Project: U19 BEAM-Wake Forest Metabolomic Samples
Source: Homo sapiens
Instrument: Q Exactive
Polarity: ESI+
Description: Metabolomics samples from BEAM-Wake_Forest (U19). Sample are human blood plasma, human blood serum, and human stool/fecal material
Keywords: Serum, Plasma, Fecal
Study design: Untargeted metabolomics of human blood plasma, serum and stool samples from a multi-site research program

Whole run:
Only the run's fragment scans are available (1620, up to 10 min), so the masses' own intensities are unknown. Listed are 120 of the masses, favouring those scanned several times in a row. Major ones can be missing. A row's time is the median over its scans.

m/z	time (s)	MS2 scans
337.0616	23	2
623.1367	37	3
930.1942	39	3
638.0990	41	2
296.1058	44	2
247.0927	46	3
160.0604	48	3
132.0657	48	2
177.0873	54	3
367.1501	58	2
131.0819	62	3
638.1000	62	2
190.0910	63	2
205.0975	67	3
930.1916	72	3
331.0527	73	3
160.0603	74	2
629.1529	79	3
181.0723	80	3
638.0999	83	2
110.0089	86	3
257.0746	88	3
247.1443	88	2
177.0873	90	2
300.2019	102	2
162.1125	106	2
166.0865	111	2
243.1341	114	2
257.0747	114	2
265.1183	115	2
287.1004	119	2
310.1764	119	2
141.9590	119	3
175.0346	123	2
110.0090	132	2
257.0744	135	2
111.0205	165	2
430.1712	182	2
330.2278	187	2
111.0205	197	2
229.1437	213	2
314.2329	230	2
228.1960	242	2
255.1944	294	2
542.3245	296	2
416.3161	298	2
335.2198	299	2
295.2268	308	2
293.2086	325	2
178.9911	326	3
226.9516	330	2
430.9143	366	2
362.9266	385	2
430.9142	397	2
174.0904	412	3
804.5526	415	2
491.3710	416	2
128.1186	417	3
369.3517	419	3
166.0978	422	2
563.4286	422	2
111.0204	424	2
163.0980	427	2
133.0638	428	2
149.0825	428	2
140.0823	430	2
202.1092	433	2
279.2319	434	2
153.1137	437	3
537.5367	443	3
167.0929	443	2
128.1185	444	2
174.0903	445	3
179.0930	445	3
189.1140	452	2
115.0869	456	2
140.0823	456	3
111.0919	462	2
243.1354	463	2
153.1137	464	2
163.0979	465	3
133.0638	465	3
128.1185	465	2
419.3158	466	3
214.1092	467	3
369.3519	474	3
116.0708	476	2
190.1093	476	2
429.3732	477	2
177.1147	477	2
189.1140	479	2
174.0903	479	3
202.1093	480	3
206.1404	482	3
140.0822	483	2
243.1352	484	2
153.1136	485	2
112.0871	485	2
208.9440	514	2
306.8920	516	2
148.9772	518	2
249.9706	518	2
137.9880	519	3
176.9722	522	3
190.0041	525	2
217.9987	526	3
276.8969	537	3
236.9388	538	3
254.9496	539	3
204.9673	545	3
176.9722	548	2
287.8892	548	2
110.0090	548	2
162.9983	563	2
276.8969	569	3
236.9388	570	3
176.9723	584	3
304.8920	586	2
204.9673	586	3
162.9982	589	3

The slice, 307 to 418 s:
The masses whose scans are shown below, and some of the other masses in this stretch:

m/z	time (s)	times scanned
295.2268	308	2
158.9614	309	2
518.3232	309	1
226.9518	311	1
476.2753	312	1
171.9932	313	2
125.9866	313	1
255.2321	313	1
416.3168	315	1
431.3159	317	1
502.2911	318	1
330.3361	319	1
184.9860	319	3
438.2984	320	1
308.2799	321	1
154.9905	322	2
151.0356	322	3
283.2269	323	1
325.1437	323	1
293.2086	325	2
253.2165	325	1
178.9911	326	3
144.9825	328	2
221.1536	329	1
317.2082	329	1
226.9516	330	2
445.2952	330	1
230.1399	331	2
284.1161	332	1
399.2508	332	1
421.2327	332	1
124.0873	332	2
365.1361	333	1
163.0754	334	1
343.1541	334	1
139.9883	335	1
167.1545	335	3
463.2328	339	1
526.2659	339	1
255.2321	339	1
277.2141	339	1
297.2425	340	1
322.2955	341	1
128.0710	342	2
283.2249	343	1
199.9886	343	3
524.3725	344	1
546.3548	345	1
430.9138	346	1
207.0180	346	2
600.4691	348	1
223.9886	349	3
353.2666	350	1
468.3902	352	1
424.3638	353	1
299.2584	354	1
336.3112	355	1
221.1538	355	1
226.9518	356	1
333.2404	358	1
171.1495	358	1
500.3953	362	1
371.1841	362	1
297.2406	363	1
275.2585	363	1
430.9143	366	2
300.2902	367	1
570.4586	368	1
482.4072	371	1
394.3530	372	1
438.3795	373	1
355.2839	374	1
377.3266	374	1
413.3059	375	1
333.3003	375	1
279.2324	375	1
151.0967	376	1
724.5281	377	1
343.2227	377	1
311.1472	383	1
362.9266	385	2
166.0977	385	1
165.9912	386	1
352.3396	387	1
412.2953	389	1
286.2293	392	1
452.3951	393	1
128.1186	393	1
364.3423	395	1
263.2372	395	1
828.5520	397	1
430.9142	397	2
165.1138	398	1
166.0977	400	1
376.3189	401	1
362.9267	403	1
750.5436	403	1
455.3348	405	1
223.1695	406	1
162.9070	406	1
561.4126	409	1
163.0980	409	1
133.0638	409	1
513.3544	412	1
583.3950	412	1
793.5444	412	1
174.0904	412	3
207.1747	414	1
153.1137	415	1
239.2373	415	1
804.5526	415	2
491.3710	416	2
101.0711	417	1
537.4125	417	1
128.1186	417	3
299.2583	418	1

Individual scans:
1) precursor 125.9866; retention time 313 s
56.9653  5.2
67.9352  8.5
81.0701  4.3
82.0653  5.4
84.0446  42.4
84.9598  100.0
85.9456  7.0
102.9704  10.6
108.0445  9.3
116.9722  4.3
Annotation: Likely calcium adduct ion: CaC3H4NO2+.

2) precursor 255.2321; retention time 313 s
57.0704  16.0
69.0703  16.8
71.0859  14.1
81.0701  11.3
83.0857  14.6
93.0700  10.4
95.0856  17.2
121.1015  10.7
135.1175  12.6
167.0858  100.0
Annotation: Composition C16H31O2+; not identified further.
Peak assignments:
  57.0704 = C4H9+
  69.0703 = C5H9+
  71.0859 = C5H11+
  81.0701 = C6H9+
  83.0857 = C6H11+
  93.0700 = C7H9+
  95.0856 = C7H11+
  121.1015 = C9H13+
  135.1175 = C10H15+

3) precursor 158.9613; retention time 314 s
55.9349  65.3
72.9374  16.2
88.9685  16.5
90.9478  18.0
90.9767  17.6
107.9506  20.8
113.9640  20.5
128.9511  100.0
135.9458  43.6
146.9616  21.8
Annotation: Likely salt cluster ion.

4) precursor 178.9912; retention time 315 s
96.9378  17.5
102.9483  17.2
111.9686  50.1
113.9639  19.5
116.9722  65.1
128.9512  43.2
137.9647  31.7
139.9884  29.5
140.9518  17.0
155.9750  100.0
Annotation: Likely inorganic or metal-containing ion.

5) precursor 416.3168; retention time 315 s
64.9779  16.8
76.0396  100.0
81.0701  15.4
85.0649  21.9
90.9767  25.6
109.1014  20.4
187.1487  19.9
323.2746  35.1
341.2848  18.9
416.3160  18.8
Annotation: [M+H-H2O]+ of C26H43NO4, probably Glycolithocholic acid, CC(CCC(=O)NCC(=O)O)C1CCC2C3CCC4CC(O)CCC4(C)C3CCC12C. Likely class: Steroids and steroid derivatives.
Structure candidates for C26H43NO4 [M+H-H2O]+, most likely first:
  Glycolithocholic acid, CC(CCC(=O)NCC(=O)O)C1CCC2C3CCC4CC(O)CCC4(C)C3CCC12C 78%
  something else 22%
Peak assignments:
  76.0396 = C2H6NO2+
  81.0701 = C6H9+
  85.0649 = C5H9O+
  109.1014 = C8H13+
  187.1487 = C14H19+
  323.2746 = C24H35+
  341.2848 = C24H37O+
  416.3160 = C26H42NO3+ (precursor)

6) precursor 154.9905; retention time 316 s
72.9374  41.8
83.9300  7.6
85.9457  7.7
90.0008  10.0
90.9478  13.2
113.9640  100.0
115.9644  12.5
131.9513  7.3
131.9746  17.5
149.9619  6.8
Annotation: Likely inorganic or metal-containing ion.

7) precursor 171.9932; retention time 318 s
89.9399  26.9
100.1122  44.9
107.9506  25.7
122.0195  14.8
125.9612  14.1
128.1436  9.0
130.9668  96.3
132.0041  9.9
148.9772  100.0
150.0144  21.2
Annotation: Likely inorganic or metal-containing ion.

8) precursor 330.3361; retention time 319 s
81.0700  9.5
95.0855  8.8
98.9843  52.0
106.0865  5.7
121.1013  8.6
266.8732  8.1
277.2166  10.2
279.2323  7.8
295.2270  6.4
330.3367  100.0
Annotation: Composition C20H44NO2+; not identified further. This scan alone may not settle the call.

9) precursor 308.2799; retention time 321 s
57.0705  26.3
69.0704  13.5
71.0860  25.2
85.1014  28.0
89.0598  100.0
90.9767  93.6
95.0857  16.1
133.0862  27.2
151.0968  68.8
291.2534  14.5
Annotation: Tentatively 2-[2-(2-decoxyethoxy)ethoxy]ethanol, CCCCCCCCCCOCCOCCOCCO or a related isomer (C16H34O4, [M+NH4]+). Likely class: Organooxygen compounds.
Structure candidates for C16H34O4 [M+NH4]+, most likely first:
  2-[2-(2-decoxyethoxy)ethoxy]ethanol, CCCCCCCCCCOCCOCCOCCO 37%
  2-[2-[2-(7-methylnonoxy)ethoxy]ethoxy]ethanol, CCC(C)CCCCCCOCCOCCOCCO 4%
  something else 59%
Peak assignments:
  57.0705 = C4H9+
  69.0704 = C5H9+
  71.0860 = C5H11+
  85.1014 = C6H13+
  95.0857 = C7H11+
  151.0968 = C6H15O4+
  291.2534 = C16H35O4+

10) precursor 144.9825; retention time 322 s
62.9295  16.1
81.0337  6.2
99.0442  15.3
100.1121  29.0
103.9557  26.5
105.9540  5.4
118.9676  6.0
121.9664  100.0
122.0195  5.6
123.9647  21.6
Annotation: Likely inorganic or metal-containing ion. This scan alone may not settle the call.

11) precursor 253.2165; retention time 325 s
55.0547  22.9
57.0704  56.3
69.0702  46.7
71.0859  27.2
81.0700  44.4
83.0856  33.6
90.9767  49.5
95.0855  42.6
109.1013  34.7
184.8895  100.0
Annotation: Composition C16H29O2+; not identified further.
Peak assignments:
  55.0547 = C4H7+
  57.0704 = C4H9+
  69.0702 = C5H9+
  71.0859 = C5H11+
  81.0700 = C6H9+
  83.0856 = C6H11+
  95.0855 = C7H11+
  109.1013 = C8H13+

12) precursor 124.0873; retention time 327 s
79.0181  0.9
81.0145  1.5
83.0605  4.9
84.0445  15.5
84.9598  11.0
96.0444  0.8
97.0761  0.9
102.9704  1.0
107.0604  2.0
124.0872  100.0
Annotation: Ion formula probably C6H10N3+. May be an in-source fragment.

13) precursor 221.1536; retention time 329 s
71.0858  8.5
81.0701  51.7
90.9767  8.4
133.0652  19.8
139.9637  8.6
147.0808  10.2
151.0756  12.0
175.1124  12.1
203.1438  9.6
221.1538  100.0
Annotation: Tentatively 1-(4-ethoxyphenyl)-4-methylpentan-1-one, CCOc1ccc(C(=O)CCC(C)C)cc1 (C14H20O2, [M+H]+). Likely class: Organooxygen compounds.
Structure candidates for C14H20O2 [M+H]+, most likely first:
  1-(4-ethoxyphenyl)-4-methylpentan-1-one, CCOc1ccc(C(=O)CCC(C)C)cc1 62%
  something else 38%
Peak assignments:
  71.0858 = C5H11+
  81.0701 = C6H9+
  133.0652 = C9H9O+
  147.0808 = C10H11O+
  151.0756 = C9H11O2+
  175.1124 = C12H15O+
  203.1438 = C14H19O+
  221.1538 = C14H21O2+ (precursor)

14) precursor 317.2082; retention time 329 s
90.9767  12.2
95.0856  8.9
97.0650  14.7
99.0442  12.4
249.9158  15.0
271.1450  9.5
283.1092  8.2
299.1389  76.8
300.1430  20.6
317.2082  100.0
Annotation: Ion formula probably C18H30NaO3+. This scan alone may not settle the call.

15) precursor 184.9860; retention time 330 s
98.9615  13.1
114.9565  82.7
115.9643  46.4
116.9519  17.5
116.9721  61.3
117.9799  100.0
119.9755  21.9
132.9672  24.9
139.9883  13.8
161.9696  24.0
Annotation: Likely inorganic or metal-containing ion.

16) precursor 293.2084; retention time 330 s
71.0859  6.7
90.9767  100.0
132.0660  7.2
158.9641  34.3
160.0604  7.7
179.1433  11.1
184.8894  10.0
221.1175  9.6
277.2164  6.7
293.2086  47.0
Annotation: Ion formula probably C16H30NaO3+. This ion alone may not settle the call. Some main peaks are unassigned, so the spectrum may be mixed.

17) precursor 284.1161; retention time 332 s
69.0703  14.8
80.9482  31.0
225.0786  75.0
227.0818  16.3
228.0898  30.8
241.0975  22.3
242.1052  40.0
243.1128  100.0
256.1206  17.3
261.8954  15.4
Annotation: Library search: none. Formula: undetermined. Neutral losses: CO to 256.1206, C2H2O to 242.1052. Fragments with one fitting formula: 69.0703 C5H9+.

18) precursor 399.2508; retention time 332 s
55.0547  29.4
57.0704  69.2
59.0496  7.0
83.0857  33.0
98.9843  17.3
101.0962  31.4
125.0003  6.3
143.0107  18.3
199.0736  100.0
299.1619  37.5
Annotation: Best structure, with high confidence: Tri(butoxyethyl)phosphate, CCCCOCCOP(=O)(OCCOCCCC)OCCOCCCC (C18H39O7P, [M+H]+). Likely class: Organic phosphoric acids and derivatives.
Structure candidates for C18H39O7P [M+H]+, most likely first:
  Tri(butoxyethyl)phosphate, CCCCOCCOP(=O)(OCCOCCCC)OCCOCCCC 97%
  something else 3%
Peak assignments:
  55.0547 = C4H7+
  57.0704 = C4H9+ (piece *CCCC)
  59.0496 = C3H7O+
  83.0857 = C6H11+
  98.9843 = H4O4P+
  101.0962 = C6H13O+ (piece *CCOCCCC)
  125.0003 = C2H6O4P+
  143.0107 = C2H8O5P+
  199.0736 = C6H16O5P+
  299.1619 = C12H28O6P+ (piece *OP(=O)(OCCOCCCC)OCCOCCCC)

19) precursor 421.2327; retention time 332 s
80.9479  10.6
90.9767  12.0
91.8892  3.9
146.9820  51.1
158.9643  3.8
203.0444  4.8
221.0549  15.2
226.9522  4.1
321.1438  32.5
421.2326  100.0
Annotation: Elutes with scan 18, and together they fit one molecule, C18H39O7P, as [M+H]+ there and [M+Na]+ here. [M+Na]+ of C18H39O7P, probably Tri(butoxyethyl)phosphate, CCCCOCCOP(=O)(OCCOCCCC)OCCOCCCC. Likely class: Organic phosphoric acids and derivatives. This scan alone may not settle the call.
Structure candidates for C18H39O7P [M+Na]+, most likely first:
  Tri(butoxyethyl)phosphate, CCCCOCCOP(=O)(OCCOCCCC)OCCOCCCC 82%
  something else 18%
Peak assignments:
  146.9820 = C2H5NaO4P+
  203.0444 = C6H13NaO4P+
  221.0549 = C6H15NaO5P+
  321.1438 = C12H27NaO6P+
  421.2326 = C18H39NaO7P+ (precursor)

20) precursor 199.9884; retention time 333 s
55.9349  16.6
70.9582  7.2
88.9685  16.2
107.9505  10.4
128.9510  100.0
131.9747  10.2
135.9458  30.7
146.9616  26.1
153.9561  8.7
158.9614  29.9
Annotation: Likely inorganic or metal-containing ion.

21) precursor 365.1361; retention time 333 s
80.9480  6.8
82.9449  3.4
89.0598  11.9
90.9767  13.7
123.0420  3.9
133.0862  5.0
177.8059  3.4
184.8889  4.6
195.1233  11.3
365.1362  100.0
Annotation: Composition C20H22NaO5+; not identified further. This scan alone may not settle the call.

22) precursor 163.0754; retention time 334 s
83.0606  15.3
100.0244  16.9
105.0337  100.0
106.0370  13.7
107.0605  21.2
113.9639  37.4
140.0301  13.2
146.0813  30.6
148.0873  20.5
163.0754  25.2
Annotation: Composition C10H11O2+; not identified further. May be an in-source fragment. Some main peaks are unassigned, so the spectrum may be mixed.

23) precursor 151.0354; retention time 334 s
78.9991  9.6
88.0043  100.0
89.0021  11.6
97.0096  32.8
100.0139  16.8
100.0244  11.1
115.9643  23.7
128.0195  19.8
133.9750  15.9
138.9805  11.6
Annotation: Likely magnesium adduct ion: MgC5H7N2O2+. This scan alone may not settle the call.

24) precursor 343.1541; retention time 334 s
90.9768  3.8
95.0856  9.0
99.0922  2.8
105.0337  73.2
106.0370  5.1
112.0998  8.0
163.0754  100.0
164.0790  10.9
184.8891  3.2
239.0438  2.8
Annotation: Tentatively Di(propylene glycol) dibenzoate, CC(COCC(C)OC(=O)c1ccccc1)OC(=O)c1ccccc1 (C20H22O5, [M+H]+). Likely class: Benzene and substituted derivatives.
Structure candidates for C20H22O5 [M+H]+, most likely first:
  Di(propylene glycol) dibenzoate, CC(COCC(C)OC(=O)c1ccccc1)OC(=O)c1ccccc1 60%
  2-(2-benzoyloxypropoxy)propyl benzoate, CC(COC(=O)c1ccccc1)OCC(C)OC(=O)c1ccccc1 11%
  3-(3-benzoyloxypropoxy)propyl benzoate, O=C(OCCCOCCCOC(=O)c1ccccc1)c1ccccc1 10%
  2-(1-benzoyloxypropan-2-yloxy)propyl benzoate, CC(COC(=O)c1ccccc1)OC(C)COC(=O)c1ccccc1 9%
  something else 10%
Peak assignments:
  95.0856 = C7H11+
  105.0337 = C7H5O+
  163.0754 = C10H11O2+

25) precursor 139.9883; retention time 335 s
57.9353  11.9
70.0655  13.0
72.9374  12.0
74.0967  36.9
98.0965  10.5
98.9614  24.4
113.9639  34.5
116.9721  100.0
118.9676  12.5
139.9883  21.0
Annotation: Likely inorganic or metal-containing ion.

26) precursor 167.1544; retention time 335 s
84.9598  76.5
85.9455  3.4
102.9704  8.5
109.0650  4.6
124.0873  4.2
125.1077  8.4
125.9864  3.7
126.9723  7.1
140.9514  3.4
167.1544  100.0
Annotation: Ion formula probably C10H19N2+. The call may need more than this one scan.

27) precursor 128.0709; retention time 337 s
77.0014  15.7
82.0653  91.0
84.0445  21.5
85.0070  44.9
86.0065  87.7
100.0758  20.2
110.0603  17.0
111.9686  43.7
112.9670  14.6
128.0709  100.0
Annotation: Ion formula probably C6H10NO2+.

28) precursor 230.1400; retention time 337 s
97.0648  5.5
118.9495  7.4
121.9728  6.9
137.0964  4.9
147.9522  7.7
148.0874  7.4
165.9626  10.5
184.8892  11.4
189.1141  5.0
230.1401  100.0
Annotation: Ion formula probably C12H16N5+. This scan alone may not settle the call.

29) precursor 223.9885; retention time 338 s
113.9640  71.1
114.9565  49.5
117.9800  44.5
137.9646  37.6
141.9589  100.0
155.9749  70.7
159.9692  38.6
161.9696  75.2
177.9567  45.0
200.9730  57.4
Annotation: Likely inorganic or metal-containing ion.

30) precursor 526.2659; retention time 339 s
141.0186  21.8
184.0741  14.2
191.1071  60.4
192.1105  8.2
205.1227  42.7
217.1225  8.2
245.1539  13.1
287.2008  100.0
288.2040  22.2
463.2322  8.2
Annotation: Ion C26H40NO10+, likely [M+NH4]+ of C26H36O10; structure open. Likely class: Prenol lipids.
Peak assignments:
  141.0186 = C6H5O4+
  191.1071 = C12H15O2+
  205.1227 = C13H17O2+
  217.1225 = C14H17O2+
  245.1539 = C16H21O2+
  287.2008 = C19H27O2+
  463.2322 = C25H35O8+

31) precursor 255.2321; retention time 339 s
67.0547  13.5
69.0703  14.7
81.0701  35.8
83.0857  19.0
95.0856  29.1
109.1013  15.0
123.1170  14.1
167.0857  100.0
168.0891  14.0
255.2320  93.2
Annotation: Composition C16H31O2+; not identified further.
Peak assignments:
  67.0547 = C5H7+
  69.0703 = C5H9+
  81.0701 = C6H9+
  83.0857 = C6H11+
  95.0856 = C7H11+
  109.1013 = C8H13+
  123.1170 = C9H15+
  255.2320 = C16H31O2+ (precursor)

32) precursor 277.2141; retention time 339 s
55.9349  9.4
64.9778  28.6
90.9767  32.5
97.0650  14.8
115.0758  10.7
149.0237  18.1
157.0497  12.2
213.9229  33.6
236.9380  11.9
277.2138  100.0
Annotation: Composition C16H30NaO2+; not identified further. This ion alone may not settle the call. Some main peaks are unassigned, so the spectrum may be mixed.

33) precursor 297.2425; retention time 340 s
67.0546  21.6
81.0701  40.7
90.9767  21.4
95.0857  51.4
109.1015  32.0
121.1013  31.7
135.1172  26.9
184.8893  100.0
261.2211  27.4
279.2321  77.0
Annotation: Composition C18H33O3+; not identified further.
Peak assignments:
  67.0546 = C5H7+
  81.0701 = C6H9+
  95.0857 = C7H11+
  109.1015 = C8H13+
  121.1013 = C9H13+
  135.1172 = C10H15+
  261.2211 = C18H29O+
  279.2321 = C18H31O2+

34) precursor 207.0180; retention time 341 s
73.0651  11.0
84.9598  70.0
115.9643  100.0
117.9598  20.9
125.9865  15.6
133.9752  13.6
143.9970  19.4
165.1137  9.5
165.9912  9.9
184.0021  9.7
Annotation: Likely inorganic or metal-containing ion.

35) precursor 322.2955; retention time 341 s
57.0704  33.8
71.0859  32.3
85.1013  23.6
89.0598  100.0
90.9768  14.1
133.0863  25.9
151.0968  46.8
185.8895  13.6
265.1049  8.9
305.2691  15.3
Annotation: [M+NH4]+ of C17H36O4; probably 2-[2-(2-undecoxyethoxy)ethoxy]ethanol, CCCCCCCCCCCOCCOCCOCCO or a near isomer. Likely class: Organooxygen compounds.
Peak assignments:
  57.0704 = C4H9+
  71.0859 = C5H11+
  85.1013 = C6H13+
  151.0968 = C6H15O4+
  305.2691 = C17H37O4+

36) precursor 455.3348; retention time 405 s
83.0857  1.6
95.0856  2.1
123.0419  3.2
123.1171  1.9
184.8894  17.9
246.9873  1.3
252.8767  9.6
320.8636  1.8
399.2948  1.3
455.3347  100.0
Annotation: Ion formula probably C24H48NaO6+. This scan alone may not settle the call.

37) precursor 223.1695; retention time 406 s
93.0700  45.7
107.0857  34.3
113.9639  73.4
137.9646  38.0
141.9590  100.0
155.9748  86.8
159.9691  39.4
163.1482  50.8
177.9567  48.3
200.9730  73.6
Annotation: Ion formula probably C14H23O2+. Some main peaks are unassigned, so the spectrum may be mixed.

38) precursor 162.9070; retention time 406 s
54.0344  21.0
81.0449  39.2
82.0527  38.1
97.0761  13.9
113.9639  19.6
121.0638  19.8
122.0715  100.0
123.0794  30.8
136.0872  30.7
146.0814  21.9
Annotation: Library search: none. Formula: undetermined.

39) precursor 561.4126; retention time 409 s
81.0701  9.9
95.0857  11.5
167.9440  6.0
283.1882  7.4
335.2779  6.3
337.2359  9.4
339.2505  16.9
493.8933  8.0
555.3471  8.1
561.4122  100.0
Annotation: Ion formula probably C32H58NaO6+. This scan alone may not settle the call.
Peak assignments:
  81.0701 = C6H9+
  95.0857 = C7H11+
  283.1882 = C14H28NaO4+
  337.2359 = C18H34NaO4+
  339.2505 = C18H36NaO4+
  561.4122 = C32H58NaO6+ (precursor)

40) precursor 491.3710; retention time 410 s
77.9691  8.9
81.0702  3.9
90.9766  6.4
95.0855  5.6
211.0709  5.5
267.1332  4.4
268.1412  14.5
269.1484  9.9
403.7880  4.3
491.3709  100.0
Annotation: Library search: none. Formula: undetermined. Fragments with one fitting formula: 95.0855 C7H11+, 81.0702 C6H9+.

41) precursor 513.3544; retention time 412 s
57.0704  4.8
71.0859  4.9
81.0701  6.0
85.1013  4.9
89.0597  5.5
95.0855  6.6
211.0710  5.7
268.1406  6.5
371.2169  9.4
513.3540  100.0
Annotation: Ion formula probably C27H49N2O7+. This scan alone may not settle the call.
Peak assignments:
  57.0704 = C4H9+
  71.0859 = C5H11+
  81.0701 = C6H9+
  85.1013 = C6H13+
  95.0855 = C7H11+
  211.0710 = C9H11N2O4+
  513.3540 = C27H49N2O7+ (precursor)

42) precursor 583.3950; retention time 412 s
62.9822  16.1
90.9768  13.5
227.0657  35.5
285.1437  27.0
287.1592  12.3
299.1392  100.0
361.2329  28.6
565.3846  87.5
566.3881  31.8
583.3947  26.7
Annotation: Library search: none. Formula: undetermined. Neutral losses: H2O to 565.3846.

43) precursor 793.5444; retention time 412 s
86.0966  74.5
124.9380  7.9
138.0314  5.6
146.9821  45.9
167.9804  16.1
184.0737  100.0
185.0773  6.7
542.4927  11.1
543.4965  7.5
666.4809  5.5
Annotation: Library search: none. Formula: undetermined. Fragments with one fitting formula: 86.0966 C5H12N+.

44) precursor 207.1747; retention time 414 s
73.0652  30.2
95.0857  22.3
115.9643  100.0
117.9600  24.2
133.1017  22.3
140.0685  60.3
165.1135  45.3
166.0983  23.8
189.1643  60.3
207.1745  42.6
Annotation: Ion C14H23O+, likely [M+H]+ of C14H22O; structure open.

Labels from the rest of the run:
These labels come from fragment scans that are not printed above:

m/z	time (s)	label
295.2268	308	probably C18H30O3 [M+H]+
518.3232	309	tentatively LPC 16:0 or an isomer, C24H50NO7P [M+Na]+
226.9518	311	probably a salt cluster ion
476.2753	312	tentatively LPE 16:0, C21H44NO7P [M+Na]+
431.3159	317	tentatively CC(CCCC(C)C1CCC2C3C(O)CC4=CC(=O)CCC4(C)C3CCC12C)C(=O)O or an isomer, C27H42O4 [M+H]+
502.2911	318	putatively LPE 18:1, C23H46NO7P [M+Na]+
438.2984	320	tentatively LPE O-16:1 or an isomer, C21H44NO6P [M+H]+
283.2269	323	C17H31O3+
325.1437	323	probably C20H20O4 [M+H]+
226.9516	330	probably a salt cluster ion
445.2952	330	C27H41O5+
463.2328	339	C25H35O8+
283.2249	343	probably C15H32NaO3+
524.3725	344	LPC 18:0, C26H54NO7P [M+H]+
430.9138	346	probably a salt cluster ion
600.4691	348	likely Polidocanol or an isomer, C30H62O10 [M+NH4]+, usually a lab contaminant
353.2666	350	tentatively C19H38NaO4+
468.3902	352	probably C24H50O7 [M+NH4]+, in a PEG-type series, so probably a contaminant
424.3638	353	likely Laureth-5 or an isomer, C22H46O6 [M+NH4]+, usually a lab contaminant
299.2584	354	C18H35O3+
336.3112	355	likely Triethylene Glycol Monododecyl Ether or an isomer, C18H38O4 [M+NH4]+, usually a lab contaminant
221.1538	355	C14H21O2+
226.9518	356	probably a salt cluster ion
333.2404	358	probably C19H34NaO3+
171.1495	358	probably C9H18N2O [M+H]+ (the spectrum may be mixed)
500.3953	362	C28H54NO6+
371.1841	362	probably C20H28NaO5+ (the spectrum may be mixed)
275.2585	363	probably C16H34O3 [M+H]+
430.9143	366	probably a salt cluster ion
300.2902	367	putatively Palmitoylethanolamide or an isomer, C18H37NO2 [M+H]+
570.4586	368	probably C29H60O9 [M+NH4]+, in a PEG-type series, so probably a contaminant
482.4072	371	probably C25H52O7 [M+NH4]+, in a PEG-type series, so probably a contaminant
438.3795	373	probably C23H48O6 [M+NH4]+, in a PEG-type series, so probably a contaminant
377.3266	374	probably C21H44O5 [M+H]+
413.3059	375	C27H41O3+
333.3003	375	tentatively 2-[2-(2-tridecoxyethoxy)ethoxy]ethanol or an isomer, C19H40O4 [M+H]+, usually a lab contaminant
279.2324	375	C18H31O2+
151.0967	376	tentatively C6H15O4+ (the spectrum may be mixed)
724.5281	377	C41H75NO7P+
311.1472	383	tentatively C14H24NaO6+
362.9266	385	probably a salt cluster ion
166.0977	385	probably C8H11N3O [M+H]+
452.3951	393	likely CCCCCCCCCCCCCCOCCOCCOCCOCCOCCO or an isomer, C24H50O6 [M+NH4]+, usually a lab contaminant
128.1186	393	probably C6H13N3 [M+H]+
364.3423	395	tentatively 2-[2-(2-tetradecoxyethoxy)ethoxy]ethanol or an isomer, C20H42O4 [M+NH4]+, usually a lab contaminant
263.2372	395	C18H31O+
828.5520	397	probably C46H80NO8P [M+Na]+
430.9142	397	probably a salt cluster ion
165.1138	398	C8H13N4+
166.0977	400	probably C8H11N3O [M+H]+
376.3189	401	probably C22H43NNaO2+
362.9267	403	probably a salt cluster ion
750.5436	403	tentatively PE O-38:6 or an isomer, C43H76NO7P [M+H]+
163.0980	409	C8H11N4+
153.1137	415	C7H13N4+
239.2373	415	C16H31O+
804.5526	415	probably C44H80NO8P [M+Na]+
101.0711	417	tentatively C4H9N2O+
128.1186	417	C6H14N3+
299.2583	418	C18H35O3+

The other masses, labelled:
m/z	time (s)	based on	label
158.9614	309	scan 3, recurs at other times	probably a salt cluster ion (perhaps background, or a peak's tail)
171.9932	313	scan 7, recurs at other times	probably an inorganic or metal-containing ion (perhaps background, or a peak's tail)
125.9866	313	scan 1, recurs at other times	probably a calcium adduct ion (perhaps background, or a peak's tail)
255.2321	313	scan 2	C16H31O2+
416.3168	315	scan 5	likely Glycolithocholic acid, C26H43NO4 [M+H-H2O]+
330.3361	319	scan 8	probably C20H44NO2+
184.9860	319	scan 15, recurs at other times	probably an inorganic or metal-containing ion (perhaps background, or a peak's tail)
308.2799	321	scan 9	tentatively 2-[2-(2-decoxyethoxy)ethoxy]ethanol or an isomer, C16H34O4 [M+NH4]+, usually a lab contaminant
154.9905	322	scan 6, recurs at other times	probably an inorganic or metal-containing ion (perhaps background, or a peak's tail)
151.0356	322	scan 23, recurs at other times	probably a magnesium adduct ion (perhaps background, or a peak's tail)
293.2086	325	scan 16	tentatively C16H30NaO3+ (the spectrum may be mixed)
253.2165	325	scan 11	C16H29O2+
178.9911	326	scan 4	probably an inorganic or metal-containing ion
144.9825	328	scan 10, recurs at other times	probably an inorganic or metal-containing ion (perhaps background, or a peak's tail)
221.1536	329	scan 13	tentatively 1-(4-ethoxyphenyl)-4-methylpentan-1-one, C14H20O2 [M+H]+
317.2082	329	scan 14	tentatively C18H30NaO3+
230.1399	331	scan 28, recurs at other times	tentatively C12H16N5+ (perhaps background, or a peak's tail)
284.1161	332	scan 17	unknown
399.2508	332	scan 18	Tri(butoxyethyl)phosphate, C18H39O7P [M+H]+, usually a lab contaminant
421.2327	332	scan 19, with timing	probably [M+Na]+ of the molecule that gives 399.2508 (Tri(butoxyethyl)phosphate), usually a lab contaminant
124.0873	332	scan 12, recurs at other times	tentatively C6H10N3+ (perhaps background, or a peak's tail)
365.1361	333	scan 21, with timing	probably [M+Na]+ of the molecule that gives 343.1541 (tentatively Di(propylene glycol) dibenzoate), usually a lab contaminant
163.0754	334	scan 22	probably C10H11O2+ (the spectrum may be mixed)
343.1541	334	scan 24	tentatively Di(propylene glycol) dibenzoate, C20H22O5 [M+H]+, usually a lab contaminant
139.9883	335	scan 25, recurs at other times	probably an inorganic or metal-containing ion (perhaps background, or a peak's tail)
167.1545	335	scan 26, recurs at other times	tentatively C10H19N2+ (perhaps background, or a peak's tail)
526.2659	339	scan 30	probably C26H36O10 [M+NH4]+
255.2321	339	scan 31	C16H31O2+
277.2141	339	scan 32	probably C16H30NaO2+ (the spectrum may be mixed)
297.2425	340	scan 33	C18H33O3+
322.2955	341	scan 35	likely 2-[2-(2-undecoxyethoxy)ethoxy]ethanol or an isomer, C17H36O4 [M+NH4]+, usually a lab contaminant
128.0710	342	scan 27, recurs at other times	tentatively C6H10NO2+ (perhaps background, or a peak's tail)
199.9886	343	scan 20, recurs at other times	probably an inorganic or metal-containing ion (perhaps background, or a peak's tail)
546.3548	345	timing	probably [M+Na]+ of the molecule that gives 524.3725 (LPC 18:0)
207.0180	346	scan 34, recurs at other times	probably an inorganic or metal-containing ion (perhaps background, or a peak's tail)
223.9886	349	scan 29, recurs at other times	probably an inorganic or metal-containing ion (perhaps background, or a peak's tail)
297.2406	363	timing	probably [M+Na]+ of the molecule that gives 275.2585 (C16H34O3)
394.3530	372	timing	probably [M+NH4]+ of the molecule that gives 377.3266 (C21H44O5)
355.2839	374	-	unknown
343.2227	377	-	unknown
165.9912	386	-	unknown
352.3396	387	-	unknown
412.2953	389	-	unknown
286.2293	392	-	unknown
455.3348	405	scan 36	tentatively C24H48NaO6+
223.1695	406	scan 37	tentatively C14H23O2+ (the spectrum may be mixed)
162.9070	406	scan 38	unknown
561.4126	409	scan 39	tentatively C32H58NaO6+
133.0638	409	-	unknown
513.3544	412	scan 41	tentatively C27H49N2O7+
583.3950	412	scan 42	unknown
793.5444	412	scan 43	unknown
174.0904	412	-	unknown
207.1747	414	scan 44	probably C14H22O [M+H]+
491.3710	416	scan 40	unknown
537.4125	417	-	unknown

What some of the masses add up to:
- At 332 s, 2 masses probably come from one molecule, Tri(butoxyethyl)phosphate (C18H39O7P), usually a lab contaminant: 399.2508 [M+H]+ and 421.2327 [M+Na]+.
- At 334 s, 2 masses probably come from one molecule, tentatively Di(propylene glycol) dibenzoate (C20H22O5), usually a lab contaminant: 343.1541 [M+H]+ and 365.1361 [M+Na]+.
- At 344 s, 2 masses probably come from one molecule, LPC 18:0 (C26H54NO7P): 524.3725 [M+H]+ and 546.3548 [M+Na]+.
- At 363 s, 2 masses probably come from one molecule, C16H34O3: 275.2585 [M+H]+ and 297.2406 [M+Na]+.
- At 374 s, 2 masses probably come from one molecule, C21H44O5: 377.3266 [M+H]+ and 394.3530 [M+NH4]+.